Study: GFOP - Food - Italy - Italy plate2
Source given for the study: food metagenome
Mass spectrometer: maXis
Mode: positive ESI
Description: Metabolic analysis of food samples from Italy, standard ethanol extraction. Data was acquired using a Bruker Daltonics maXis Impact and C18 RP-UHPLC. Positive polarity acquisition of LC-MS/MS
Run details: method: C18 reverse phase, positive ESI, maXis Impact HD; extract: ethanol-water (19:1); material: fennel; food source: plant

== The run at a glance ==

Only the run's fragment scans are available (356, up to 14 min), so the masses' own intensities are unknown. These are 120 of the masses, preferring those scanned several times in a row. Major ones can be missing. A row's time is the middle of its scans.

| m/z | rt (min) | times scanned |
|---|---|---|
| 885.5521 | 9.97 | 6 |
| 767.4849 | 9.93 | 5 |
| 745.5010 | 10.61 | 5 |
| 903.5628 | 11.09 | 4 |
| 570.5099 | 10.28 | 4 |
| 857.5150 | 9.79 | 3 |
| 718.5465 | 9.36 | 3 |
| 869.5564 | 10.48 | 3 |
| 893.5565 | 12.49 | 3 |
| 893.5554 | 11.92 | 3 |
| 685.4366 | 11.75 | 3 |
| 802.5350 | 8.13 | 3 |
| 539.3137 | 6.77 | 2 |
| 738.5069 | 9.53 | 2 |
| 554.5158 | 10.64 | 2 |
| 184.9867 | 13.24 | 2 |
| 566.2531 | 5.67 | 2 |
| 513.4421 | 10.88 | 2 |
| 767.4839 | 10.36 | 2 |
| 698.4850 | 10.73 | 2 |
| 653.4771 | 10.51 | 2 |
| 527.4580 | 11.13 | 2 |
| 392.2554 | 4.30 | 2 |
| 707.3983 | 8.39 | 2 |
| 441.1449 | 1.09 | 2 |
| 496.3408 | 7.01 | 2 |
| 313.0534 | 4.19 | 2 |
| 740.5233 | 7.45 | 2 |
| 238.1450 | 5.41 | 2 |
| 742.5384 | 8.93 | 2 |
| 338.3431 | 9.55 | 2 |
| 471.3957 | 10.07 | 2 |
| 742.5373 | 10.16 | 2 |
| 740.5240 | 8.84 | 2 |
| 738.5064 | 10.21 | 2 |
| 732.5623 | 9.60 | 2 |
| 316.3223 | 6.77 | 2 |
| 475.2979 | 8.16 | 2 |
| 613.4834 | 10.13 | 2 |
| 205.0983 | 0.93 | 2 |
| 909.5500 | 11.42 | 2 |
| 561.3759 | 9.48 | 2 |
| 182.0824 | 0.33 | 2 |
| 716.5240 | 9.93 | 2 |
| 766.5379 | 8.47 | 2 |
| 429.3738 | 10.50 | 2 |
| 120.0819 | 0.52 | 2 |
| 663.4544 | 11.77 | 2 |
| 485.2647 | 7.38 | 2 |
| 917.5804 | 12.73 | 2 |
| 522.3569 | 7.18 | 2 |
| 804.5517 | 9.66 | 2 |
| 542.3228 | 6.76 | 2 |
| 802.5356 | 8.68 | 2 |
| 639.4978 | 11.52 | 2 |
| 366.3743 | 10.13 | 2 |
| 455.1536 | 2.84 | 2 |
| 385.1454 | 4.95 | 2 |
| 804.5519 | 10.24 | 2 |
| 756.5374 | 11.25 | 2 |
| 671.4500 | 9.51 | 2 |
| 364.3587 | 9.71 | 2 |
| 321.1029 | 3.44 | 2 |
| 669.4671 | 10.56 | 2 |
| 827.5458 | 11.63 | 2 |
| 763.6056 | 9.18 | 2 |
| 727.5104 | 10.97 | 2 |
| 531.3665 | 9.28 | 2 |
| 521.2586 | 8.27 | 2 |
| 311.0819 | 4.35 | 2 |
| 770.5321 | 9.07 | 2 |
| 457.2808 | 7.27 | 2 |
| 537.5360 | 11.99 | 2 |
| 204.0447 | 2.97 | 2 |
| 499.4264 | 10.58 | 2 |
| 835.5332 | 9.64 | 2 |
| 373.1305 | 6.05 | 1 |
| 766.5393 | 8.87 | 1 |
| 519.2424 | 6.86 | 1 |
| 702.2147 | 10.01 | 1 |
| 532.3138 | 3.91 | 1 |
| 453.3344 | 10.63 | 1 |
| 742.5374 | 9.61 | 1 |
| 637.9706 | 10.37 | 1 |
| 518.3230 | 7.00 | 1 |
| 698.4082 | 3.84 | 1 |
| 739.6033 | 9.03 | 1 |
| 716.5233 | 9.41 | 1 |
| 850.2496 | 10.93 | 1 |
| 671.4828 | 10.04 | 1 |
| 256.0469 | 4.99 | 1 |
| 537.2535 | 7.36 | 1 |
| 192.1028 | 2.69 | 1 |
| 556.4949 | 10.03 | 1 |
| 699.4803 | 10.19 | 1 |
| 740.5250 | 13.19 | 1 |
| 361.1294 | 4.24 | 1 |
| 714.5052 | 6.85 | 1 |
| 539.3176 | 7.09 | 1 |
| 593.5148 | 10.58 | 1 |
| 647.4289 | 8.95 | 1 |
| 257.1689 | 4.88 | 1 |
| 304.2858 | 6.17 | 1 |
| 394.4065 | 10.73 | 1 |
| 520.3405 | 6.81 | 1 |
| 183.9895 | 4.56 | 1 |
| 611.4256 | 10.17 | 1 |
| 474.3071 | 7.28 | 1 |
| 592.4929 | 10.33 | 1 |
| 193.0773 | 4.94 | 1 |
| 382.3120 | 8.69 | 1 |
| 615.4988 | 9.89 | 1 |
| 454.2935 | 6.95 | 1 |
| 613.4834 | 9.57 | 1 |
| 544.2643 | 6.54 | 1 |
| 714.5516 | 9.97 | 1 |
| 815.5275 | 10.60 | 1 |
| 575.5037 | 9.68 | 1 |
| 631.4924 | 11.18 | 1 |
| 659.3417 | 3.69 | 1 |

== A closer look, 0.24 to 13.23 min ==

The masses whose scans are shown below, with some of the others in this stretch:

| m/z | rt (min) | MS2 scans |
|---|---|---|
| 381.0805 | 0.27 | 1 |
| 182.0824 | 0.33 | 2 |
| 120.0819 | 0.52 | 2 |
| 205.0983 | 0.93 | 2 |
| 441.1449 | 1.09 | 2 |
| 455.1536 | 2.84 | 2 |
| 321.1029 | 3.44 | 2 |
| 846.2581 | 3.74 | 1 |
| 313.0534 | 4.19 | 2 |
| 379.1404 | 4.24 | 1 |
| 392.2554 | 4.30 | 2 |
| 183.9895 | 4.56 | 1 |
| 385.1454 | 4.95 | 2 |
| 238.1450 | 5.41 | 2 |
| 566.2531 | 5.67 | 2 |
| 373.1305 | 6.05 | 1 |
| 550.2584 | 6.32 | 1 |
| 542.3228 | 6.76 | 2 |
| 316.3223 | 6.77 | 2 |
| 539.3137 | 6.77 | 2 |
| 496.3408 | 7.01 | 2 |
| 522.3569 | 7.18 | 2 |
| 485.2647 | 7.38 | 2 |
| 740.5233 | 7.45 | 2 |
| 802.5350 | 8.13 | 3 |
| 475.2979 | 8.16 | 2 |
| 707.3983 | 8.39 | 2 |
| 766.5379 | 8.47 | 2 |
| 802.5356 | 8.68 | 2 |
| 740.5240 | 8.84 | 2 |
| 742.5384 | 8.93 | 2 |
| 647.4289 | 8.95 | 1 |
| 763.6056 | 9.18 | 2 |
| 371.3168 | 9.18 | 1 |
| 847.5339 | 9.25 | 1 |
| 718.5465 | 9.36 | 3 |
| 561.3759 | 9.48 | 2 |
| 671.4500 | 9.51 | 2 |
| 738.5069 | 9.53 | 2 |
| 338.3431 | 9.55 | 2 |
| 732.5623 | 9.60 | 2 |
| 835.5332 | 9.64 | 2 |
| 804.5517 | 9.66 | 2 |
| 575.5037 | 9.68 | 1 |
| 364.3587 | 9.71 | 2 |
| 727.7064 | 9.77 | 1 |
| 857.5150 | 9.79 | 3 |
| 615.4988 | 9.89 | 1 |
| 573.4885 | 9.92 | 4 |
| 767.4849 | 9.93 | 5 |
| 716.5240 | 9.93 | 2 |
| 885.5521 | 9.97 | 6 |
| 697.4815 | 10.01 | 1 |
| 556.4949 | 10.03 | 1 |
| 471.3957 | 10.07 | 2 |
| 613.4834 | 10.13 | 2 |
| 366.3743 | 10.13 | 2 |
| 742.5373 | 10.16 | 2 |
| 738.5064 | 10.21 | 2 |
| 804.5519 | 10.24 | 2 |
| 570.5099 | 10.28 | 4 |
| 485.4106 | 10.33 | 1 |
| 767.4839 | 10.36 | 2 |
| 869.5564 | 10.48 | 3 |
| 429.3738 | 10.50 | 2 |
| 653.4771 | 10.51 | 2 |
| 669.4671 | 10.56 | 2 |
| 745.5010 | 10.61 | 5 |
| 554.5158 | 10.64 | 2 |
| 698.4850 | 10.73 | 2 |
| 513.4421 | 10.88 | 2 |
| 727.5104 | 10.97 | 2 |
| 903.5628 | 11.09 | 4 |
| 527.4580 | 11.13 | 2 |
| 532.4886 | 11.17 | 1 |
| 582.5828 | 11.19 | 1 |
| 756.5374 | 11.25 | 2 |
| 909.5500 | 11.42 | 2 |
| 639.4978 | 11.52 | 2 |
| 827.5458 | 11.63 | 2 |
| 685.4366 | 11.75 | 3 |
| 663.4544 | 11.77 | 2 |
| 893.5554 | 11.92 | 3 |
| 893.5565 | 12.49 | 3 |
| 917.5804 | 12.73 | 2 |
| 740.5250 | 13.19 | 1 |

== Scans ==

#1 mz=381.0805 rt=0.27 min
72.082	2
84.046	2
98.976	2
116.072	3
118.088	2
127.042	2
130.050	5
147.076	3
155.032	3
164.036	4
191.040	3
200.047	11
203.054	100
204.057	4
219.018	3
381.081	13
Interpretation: No confident formula. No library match.

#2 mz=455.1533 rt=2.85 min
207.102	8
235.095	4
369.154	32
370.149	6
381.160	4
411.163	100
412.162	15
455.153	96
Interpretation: Losses from the precursor: C3H2O3 to 369.154. Formula candidates: C19H28NaO11+ 0.35. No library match.

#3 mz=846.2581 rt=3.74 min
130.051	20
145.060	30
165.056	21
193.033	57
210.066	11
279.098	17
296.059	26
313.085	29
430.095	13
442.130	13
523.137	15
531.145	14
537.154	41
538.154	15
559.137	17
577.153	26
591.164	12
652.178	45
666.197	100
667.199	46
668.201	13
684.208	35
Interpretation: Losses from the precursor: C6H10O5 to 684.208, C6H12O6 to 666.197. By mass alone: 130.051 C5H8NO3+. No confident formula. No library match.

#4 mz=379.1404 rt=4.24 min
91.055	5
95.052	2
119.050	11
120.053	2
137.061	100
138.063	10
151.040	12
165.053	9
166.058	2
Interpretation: Likely formula C19H22O8 ([M+H]+, ion C19H23O8+). Likely class: Phenols.
Fragment ions: 91.055: C7H7+; 119.050: C8H7O+; 137.061: C8H9O2+; 151.040: C8H7O3+

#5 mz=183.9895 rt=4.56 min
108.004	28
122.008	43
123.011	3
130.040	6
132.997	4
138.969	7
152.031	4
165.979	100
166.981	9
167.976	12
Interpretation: Tentatively 2-hydroxysulfanyl-1,3-benzothiazole, OSc1nc2ccccc2s1 (C7H5NOS2, [M+H]+).
Fragment ions: 108.004: C6H4S+•; 122.008: C6H4NS+ loss of CH2OS; 165.979: C7H4NS2+ loss of H2O
Ranked candidates for C7H5NOS2 [M+H]+: 60% 2-hydroxysulfanyl-1,3-benzothiazole, OSc1nc2ccccc2s1; 40% none of these

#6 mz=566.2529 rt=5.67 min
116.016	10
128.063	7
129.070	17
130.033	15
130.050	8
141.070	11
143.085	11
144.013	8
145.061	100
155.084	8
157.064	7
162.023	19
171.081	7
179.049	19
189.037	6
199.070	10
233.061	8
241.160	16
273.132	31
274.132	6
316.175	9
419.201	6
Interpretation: By mass alone: 145.061 C5H9N2O3+, 141.070 C11H9+, 130.050 C5H8NO3+, 129.070 C10H9+. No confident formula. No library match.

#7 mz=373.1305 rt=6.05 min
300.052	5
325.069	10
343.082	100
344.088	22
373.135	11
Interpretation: Likely formula C20H20O7 ([M+H]+, ion C20H21O7+).
Fragment ions: 343.082: C18H15O7+ loss of C2H6; 373.135: C20H21O7+ (precursor)
Ranked candidates for C20H20O7 [M+H]+: 27% Sinensetin, COc1ccc(-c2cc(=O)c3c(OC)c(OC)c(OC)cc3o2)cc1OC; 73% none of these

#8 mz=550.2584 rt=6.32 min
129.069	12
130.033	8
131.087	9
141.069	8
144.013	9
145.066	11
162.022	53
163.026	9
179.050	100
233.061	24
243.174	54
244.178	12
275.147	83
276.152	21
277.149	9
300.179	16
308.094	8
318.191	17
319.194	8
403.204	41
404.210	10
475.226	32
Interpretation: Likely formula C27H39N3O7S ([M+H]+, ion C27H40N3O7S+).
Fragment ions: 130.033: C5H8NOS+; 131.087: C10H11+; 144.013: C5H6NO2S+; 145.066: C10H9O+; 243.174: C15H21N3+•; 275.147: C17H23OS+; 308.094: C10H18N3O6S+; 318.191: C19H28NOS+; 403.204: C25H27N2O3+

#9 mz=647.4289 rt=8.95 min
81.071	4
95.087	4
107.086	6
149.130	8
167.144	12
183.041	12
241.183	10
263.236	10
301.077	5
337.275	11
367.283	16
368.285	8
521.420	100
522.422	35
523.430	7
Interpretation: By mass alone: 107.086 C8H11+. Formula candidates: C36H59N2O8+ 0.10. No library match.

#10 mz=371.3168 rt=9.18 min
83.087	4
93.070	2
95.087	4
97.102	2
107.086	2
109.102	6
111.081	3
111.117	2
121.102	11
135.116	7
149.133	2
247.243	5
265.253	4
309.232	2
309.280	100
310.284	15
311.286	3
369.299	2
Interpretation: [M+H]+ of C22H42O4; a weak lead is 2-(2-hydroxyethoxy)ethyl (Z)-octadec-9-enoate, CCCCCCCCC=CCCCCCCCC(=O)OCCOCCO or something close to it. Likely class: Fatty Acyls.
Fragment ions: 109.102: C8H13+; 121.102: C9H13+; 309.280: C20H37O2+ loss of C2H6O2

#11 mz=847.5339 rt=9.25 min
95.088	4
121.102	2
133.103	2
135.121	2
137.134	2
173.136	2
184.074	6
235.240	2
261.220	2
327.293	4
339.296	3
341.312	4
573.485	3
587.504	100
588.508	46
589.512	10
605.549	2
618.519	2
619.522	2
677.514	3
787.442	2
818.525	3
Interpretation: Tentative composition C44H80O13P+.

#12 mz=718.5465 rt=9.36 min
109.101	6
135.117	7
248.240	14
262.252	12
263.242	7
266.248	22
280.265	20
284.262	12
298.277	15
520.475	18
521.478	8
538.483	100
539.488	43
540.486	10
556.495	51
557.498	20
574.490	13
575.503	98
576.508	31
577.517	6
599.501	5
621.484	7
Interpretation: Ion formula C39H76NO10+; adduct and structure open.

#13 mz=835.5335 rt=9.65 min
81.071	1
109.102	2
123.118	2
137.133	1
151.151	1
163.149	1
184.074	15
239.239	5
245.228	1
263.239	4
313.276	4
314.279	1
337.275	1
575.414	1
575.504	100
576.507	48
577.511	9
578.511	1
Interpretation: Ion formula C43H80O13P+; adduct and structure open.

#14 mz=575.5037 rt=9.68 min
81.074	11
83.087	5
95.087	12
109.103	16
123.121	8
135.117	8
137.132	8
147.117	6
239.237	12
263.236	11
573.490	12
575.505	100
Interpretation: Tentative composition C37H67O4+. This spectrum alone may not be enough to confirm it.

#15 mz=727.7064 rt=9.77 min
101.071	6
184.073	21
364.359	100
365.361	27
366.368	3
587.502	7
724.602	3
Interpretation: Possibly a dimer of the ion at 364.359. Formula candidates: C48H91N2O2+ 0.14. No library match.

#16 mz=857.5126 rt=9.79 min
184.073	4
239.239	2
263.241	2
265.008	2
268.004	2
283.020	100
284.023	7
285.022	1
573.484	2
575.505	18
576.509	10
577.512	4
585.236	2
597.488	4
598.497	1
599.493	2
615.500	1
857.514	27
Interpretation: Likely formula C43H79O13P ([M+Na]+, ion C43H79NaO13P+). Likely class: Glycerophospholipids. This scan alone may not settle the call.
Fragment ions: 283.020: C6H13NaO9P+; 857.514: C43H79NaO13P+ (precursor)

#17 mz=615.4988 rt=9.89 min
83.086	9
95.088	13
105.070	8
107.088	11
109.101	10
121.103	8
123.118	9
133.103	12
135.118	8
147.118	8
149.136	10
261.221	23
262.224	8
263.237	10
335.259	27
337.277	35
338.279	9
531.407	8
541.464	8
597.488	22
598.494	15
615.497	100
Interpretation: By mass alone: 147.118 C11H15+, 135.118 C10H15+, 123.118 C9H15+, 121.103 C9H13+, 105.070 C8H9+, 83.086 C6H11+. No confident formula. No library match.

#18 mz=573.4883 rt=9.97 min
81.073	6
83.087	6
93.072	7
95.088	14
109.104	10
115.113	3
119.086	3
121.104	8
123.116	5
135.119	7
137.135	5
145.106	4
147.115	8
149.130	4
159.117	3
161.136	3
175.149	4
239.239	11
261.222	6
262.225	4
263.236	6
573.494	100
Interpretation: Tentative composition C37H65O4+.

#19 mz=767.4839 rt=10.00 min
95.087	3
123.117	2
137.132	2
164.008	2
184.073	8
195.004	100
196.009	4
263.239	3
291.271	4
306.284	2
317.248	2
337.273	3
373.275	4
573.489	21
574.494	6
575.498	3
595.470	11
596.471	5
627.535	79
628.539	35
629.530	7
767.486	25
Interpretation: Likely formula C40H73O10P ([M+Na]+, ion C40H73NaO10P+). Likely class: Glycerophospholipids.
Fragment ions: 195.004: C3H9NaO6P+; 291.271: C20H35O+; 627.535: C39H72NaO4+ loss of CHO6P; 767.486: C40H73NaO10P+ (precursor)

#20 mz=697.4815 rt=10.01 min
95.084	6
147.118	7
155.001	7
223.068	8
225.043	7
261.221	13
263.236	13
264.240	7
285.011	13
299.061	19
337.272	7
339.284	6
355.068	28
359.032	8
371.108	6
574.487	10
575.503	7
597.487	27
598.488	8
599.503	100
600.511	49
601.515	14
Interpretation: Ion formula C39H70O8P+; adduct and structure open.

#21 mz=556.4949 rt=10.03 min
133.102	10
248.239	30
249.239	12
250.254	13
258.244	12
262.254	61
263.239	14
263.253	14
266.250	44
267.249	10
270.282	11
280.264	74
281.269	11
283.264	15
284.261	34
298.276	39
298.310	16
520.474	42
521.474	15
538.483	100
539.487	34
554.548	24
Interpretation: Tentative composition C33H66NO5+.
Fragment ions: 133.102: C10H13+; 248.239: C17H30N+; 250.254: C17H32N+; 258.244: C15H32NO2+; 262.254: C18H32N+; 263.239: C18H31O+; 266.250: C17H32NO+; 270.282: C17H36NO+; 280.264: C18H34NO+; 283.264: C18H35O2+; 284.261: C17H34NO2+; 298.276: C18H36NO2+; 520.474: C33H62NO3+ loss of 2 H2O

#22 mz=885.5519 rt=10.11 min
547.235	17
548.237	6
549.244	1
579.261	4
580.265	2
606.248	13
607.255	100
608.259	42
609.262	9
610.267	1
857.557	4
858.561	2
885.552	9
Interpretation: Tentative composition C45H83NaO13P+. This scan alone may not settle the call.

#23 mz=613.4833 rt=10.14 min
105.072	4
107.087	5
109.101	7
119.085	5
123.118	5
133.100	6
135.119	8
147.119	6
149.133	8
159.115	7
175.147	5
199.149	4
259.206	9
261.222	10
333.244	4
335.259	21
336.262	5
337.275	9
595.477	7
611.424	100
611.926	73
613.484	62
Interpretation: Tentative composition C39H65O5+. Much of the strong signal is not assigned to this ion.

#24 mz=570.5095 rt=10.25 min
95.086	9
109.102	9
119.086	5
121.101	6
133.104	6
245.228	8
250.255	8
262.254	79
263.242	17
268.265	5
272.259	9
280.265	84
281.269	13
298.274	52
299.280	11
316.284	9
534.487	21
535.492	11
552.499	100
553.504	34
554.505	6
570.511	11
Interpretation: By mass alone: 119.086 C9H11+, 109.102 C8H13+, 95.086 C7H11+. No confident formula. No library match.

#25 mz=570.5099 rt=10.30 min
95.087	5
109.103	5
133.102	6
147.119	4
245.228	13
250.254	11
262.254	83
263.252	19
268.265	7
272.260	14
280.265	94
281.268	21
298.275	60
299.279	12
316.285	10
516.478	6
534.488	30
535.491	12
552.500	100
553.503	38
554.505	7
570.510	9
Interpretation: Ion formula C34H68NO5+; adduct and structure open.
Fragment ions: 95.087: C7H11+; 109.103: C8H13+; 133.102: C10H13+; 245.228: C18H29+; 250.254: C17H32N+; 262.254: C18H32N+; 268.265: C17H34NO+; 272.260: C16H34NO2+; 280.265: C18H34NO+; 298.275: C18H36NO2+; 570.510: C34H68NO5+ (precursor)

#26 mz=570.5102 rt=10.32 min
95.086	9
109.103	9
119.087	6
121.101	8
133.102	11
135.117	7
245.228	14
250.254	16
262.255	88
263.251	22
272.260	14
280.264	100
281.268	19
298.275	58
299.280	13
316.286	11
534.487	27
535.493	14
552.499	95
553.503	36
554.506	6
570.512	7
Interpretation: Likely formula C34H67NO5 ([M+H]+, ion C34H68NO5+).
Fragment ions: 95.086: C7H11+; 109.103: C8H13+; 119.087: C9H11+; 121.101: C9H13+; 133.102: C10H13+; 135.117: C10H15+; 245.228: C18H29+; 250.254: C17H32N+; 262.255: C18H32N+; 272.260: C16H34NO2+; 280.264: C18H34NO+; 298.275: C18H36NO2+; 316.286: C18H38NO3+; 570.512: C34H68NO5+ (precursor)

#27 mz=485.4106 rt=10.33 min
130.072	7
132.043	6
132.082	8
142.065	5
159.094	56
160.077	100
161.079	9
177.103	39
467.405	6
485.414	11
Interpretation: Likely N-[2-(5-hydroxy-1H-indol-3-yl)ethyl]henicosanamide, CCCCCCCCCCCCCCCCCCCCC(=O)NCCc1c[nH]c2ccc(O)cc12 or a close isomer (C31H52N2O2, [M+H]+). Likely class: Indoles and derivatives.
Fragment ions: 132.082: C9H10N+; 159.094: C10H11N2+; 160.077: C10H10NO+; 177.103: C10H13N2O+; 467.405: C31H51N2O+ loss of H2O; 485.414: C31H53N2O2+ (precursor)

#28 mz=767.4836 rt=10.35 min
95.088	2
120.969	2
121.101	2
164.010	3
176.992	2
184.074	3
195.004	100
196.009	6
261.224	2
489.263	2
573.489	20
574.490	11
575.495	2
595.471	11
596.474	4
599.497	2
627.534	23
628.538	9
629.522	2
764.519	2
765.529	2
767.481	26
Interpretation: Likely formula C40H73O10P ([M+Na]+, ion C40H73NaO10P+). This scan alone may not settle the call.
Fragment ions: 195.004: C3H9NaO6P+; 627.534: C39H72NaO4+ loss of CHO6P; 767.481: C40H73NaO10P+ (precursor)

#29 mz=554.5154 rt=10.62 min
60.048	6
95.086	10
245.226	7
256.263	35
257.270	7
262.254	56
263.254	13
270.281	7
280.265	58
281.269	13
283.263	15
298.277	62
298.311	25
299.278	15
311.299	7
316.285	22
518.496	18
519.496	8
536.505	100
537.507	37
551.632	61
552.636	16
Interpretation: Tentatively the lipid Cer 34:1;O3 (C34H67NO4, [M+H]+).
Fragment ions: 95.086: C7H11+; 262.254: C18H32N+; 270.281: C17H36NO+; 280.265: C18H34NO+; 298.277: C18H36NO2+; 298.311: C19H40NO+; 316.285: C18H38NO3+; 518.496: C34H64NO2+ loss of 2 H2O; 536.505: C34H66NO3+ loss of H2O

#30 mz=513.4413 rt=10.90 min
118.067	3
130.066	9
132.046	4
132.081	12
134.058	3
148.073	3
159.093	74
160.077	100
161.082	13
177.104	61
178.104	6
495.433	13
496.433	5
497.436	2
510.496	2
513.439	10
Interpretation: Likely N-[2-(5-hydroxy-1H-indol-3-yl)ethyl]tricosanamide, CCCCCCCCCCCCCCCCCCCCCCC(=O)NCCc1c[nH]c2ccc(O)cc12 or a close isomer (C33H56N2O2, [M+H]+). Likely class: Indoles and derivatives.
Fragment ions: 130.066: C9H8N+; 132.046: C8H6NO+; 159.093: C10H11N2+; 160.077: C10H10NO+; 177.104: C10H13N2O+; 495.433: C33H55N2O+ loss of H2O

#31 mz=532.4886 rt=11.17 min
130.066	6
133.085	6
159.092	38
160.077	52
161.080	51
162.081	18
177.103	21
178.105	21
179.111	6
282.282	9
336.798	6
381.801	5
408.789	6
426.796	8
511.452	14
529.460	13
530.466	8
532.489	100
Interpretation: By mass alone: 159.092 C10H11N2+, 130.066 C9H8N+. No confident formula. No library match.

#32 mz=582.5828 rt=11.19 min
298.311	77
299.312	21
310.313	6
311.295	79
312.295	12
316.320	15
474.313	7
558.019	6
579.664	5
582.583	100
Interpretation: Ion formula C37H76NO3+; adduct and structure open. This scan alone may not settle the call.

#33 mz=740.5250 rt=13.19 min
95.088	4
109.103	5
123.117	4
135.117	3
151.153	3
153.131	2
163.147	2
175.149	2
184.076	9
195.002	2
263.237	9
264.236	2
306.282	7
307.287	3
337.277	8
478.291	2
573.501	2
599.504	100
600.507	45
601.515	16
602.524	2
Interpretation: Ion formula C41H75NO8P+; adduct and structure open.

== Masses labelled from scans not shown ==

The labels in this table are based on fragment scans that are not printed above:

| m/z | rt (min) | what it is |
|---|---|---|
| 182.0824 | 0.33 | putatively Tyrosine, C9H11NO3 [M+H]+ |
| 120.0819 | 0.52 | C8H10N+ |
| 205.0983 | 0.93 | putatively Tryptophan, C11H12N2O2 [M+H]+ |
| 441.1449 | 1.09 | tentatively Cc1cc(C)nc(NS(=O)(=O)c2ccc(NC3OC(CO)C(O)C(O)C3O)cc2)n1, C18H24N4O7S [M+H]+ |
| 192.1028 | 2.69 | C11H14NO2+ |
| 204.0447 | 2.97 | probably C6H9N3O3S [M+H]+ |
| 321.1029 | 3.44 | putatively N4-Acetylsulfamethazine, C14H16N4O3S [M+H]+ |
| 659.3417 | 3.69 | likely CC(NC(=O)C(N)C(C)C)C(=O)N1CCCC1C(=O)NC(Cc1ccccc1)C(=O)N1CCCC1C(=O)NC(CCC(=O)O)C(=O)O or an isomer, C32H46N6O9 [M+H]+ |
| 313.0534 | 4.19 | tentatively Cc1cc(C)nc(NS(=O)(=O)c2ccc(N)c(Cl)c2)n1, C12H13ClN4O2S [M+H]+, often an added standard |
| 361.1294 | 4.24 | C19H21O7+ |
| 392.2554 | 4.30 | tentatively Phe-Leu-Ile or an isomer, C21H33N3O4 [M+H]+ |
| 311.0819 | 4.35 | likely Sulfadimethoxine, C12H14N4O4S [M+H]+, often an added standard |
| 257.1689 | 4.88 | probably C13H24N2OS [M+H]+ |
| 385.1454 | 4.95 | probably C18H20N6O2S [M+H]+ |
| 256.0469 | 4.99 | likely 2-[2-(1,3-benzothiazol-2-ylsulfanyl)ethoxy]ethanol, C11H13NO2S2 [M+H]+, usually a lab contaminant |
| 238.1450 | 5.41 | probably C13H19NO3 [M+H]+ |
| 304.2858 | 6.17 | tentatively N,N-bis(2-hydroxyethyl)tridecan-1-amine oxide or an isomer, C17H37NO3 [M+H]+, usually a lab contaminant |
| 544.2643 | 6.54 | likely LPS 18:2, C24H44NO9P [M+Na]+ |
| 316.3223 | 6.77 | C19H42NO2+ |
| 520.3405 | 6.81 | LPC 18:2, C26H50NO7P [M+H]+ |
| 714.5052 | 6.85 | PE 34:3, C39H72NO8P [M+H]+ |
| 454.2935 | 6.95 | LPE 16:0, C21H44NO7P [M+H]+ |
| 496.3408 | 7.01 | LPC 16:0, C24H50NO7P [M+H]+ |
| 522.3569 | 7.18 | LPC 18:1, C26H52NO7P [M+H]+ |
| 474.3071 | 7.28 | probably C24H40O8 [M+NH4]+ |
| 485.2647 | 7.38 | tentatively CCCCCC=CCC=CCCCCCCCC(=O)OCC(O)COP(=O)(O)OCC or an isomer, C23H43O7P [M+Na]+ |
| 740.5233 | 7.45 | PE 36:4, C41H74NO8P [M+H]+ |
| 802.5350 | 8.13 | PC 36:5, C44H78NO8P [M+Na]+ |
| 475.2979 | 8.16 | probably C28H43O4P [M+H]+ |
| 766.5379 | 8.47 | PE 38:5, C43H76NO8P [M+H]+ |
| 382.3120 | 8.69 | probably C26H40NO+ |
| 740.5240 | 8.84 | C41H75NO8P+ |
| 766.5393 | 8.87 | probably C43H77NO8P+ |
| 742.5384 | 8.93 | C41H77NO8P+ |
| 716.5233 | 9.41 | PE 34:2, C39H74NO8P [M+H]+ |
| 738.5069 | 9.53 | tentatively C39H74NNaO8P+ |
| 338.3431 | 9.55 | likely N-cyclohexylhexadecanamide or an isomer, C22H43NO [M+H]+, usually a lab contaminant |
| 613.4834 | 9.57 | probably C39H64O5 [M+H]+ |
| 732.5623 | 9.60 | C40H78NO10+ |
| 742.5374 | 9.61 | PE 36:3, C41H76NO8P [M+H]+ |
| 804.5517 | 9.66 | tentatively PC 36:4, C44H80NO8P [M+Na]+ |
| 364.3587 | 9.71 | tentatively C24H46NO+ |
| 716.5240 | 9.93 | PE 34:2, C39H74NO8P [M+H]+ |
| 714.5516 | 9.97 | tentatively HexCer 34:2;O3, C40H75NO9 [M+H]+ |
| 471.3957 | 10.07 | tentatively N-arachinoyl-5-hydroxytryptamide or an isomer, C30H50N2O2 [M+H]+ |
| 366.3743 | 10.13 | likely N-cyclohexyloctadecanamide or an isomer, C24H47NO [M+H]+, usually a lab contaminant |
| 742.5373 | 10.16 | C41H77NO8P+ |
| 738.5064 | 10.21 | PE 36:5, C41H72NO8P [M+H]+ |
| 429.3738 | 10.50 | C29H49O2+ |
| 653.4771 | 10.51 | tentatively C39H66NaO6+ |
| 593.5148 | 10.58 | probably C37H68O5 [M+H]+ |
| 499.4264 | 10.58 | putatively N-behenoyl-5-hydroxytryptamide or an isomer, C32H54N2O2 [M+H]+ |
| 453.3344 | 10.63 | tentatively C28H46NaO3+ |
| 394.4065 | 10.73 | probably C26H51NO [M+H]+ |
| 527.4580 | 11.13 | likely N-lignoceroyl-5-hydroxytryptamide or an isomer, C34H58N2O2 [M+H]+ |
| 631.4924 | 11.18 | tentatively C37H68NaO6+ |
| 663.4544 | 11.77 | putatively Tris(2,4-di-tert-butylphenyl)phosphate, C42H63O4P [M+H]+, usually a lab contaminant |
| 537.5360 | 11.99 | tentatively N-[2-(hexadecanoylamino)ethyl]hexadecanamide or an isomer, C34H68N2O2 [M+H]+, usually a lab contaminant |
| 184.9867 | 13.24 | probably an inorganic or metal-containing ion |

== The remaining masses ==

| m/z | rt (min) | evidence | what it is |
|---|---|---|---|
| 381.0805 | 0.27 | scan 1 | unknown |
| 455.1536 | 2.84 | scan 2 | unknown |
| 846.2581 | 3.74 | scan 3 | unknown |
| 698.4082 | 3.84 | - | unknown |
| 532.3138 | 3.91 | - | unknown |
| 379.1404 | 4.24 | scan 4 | probably C19H22O8 [M+H]+ |
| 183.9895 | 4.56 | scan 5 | tentatively 2-hydroxysulfanyl-1,3-benzothiazole, C7H5NOS2 [M+H]+, usually a lab contaminant |
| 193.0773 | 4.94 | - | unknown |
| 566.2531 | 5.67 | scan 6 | unknown |
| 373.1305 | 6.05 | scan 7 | probably C20H20O7 [M+H]+ |
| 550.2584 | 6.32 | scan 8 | probably C27H39N3O7S [M+H]+ |
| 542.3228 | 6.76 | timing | probably [M+Na]+ of the molecule that gives 520.3405 (LPC 18:2) |
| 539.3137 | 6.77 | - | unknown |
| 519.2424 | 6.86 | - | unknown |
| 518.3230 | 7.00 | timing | probably [M+Na]+ of the molecule that gives 496.3408 (LPC 16:0) |
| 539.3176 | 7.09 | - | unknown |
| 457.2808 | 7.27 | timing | probably [M+H]+ of the molecule that gives 474.3071 (C24H40O8) |
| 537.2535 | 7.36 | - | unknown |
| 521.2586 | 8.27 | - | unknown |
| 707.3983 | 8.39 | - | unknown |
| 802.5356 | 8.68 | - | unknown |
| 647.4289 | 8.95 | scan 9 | unknown |
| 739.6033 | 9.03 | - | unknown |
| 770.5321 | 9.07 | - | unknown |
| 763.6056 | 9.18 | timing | probably [2M+Na]+ of the molecule that gives 371.3168 (C22H42O4), usually a lab contaminant |
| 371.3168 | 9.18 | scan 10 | tentatively 2-(2-hydroxyethoxy)ethyl (Z)-octadec-9-enoate or an isomer, C22H42O4 [M+H]+, usually a lab contaminant |
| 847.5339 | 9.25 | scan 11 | tentatively C44H80O13P+ |
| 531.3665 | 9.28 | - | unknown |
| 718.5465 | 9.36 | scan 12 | probably C39H76NO10+ |
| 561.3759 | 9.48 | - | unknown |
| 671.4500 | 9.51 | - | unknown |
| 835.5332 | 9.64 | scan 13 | probably C43H80O13P+ |
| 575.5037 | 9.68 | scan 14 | tentatively C37H67O4+ |
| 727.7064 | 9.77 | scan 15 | unknown |
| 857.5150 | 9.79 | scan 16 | probably C43H79O13P [M+Na]+ |
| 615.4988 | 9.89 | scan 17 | unknown |
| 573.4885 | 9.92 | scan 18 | tentatively C37H65O4+ |
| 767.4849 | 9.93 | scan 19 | probably C40H73O10P [M+Na]+ |
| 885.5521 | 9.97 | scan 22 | tentatively C45H83NaO13P+ |
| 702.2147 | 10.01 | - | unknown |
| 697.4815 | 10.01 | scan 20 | probably C39H70O8P+ |
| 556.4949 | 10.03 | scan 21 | tentatively C33H66NO5+ |
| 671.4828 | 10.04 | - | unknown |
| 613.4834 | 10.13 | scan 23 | tentatively C39H65O5+ (the spectrum may be mixed) |
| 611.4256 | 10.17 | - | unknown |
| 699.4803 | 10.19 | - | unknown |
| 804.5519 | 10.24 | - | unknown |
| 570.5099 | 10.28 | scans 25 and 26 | probably C34H67NO5 [M+H]+ |
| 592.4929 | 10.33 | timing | probably [M+Na]+ of the molecule that gives 570.5099 (C34H67NO5) |
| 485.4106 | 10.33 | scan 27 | likely N-[2-(5-hydroxy-1H-indol-3-yl)ethyl]henicosanamide or an isomer, C31H52N2O2 [M+H]+ |
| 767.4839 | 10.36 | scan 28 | probably C40H73O10P [M+Na]+ |
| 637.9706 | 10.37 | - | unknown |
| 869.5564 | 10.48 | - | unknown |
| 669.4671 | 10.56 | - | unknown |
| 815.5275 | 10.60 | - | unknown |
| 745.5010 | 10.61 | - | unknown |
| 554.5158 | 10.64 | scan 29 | tentatively Cer 34:1;O3, C34H67NO4 [M+H]+ |
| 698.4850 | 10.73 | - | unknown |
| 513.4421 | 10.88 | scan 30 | likely N-[2-(5-hydroxy-1H-indol-3-yl)ethyl]tricosanamide or an isomer, C33H56N2O2 [M+H]+ |
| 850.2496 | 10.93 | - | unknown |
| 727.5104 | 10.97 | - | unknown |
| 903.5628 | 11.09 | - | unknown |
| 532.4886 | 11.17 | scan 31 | unknown |
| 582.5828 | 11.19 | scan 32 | probably C37H76NO3+ |
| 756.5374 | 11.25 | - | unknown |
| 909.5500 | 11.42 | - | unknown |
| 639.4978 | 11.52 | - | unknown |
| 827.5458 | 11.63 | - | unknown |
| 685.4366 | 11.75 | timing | probably [M+Na]+ of the molecule that gives 663.4544 (putatively Tris(2,4-di-tert-butylphenyl)phosphate), usually a lab contaminant |
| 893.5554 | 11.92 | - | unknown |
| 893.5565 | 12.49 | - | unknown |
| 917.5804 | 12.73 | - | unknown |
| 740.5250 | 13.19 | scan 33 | probably C41H75NO8P+ |

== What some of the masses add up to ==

- At 6.81 min, 2 masses probably come from one molecule, LPC 18:2 (C26H50NO7P): 520.3405 [M+H]+ and 542.3228 [M+Na]+.
- At 7.01 min, 2 masses probably come from one molecule, LPC 16:0 (C24H50NO7P): 496.3408 [M+H]+ and 518.3230 [M+Na]+.
- At 7.28 min, 2 masses probably come from one molecule, C24H40O8: 474.3071 [M+NH4]+ and 457.2808 [M+H]+.
- At 9.18 min, 2 masses probably come from one molecule, tentatively 2-(2-hydroxyethoxy)ethyl (Z)-octadec-9-enoate or an isomer (C22H42O4), usually a lab contaminant: 371.3168 [M+H]+ and 763.6056 [2M+Na]+.
- At 10.28 min, 2 masses probably come from one molecule, C34H67NO5: 570.5099 [M+H]+ and 592.4929 [M+Na]+.
- At 11.77 min, 2 masses probably come from one molecule, putatively Tris(2,4-di-tert-butylphenyl)phosphate (C42H63O4P), usually a lab contaminant: 663.4544 [M+H]+ and 685.4366 [M+Na]+.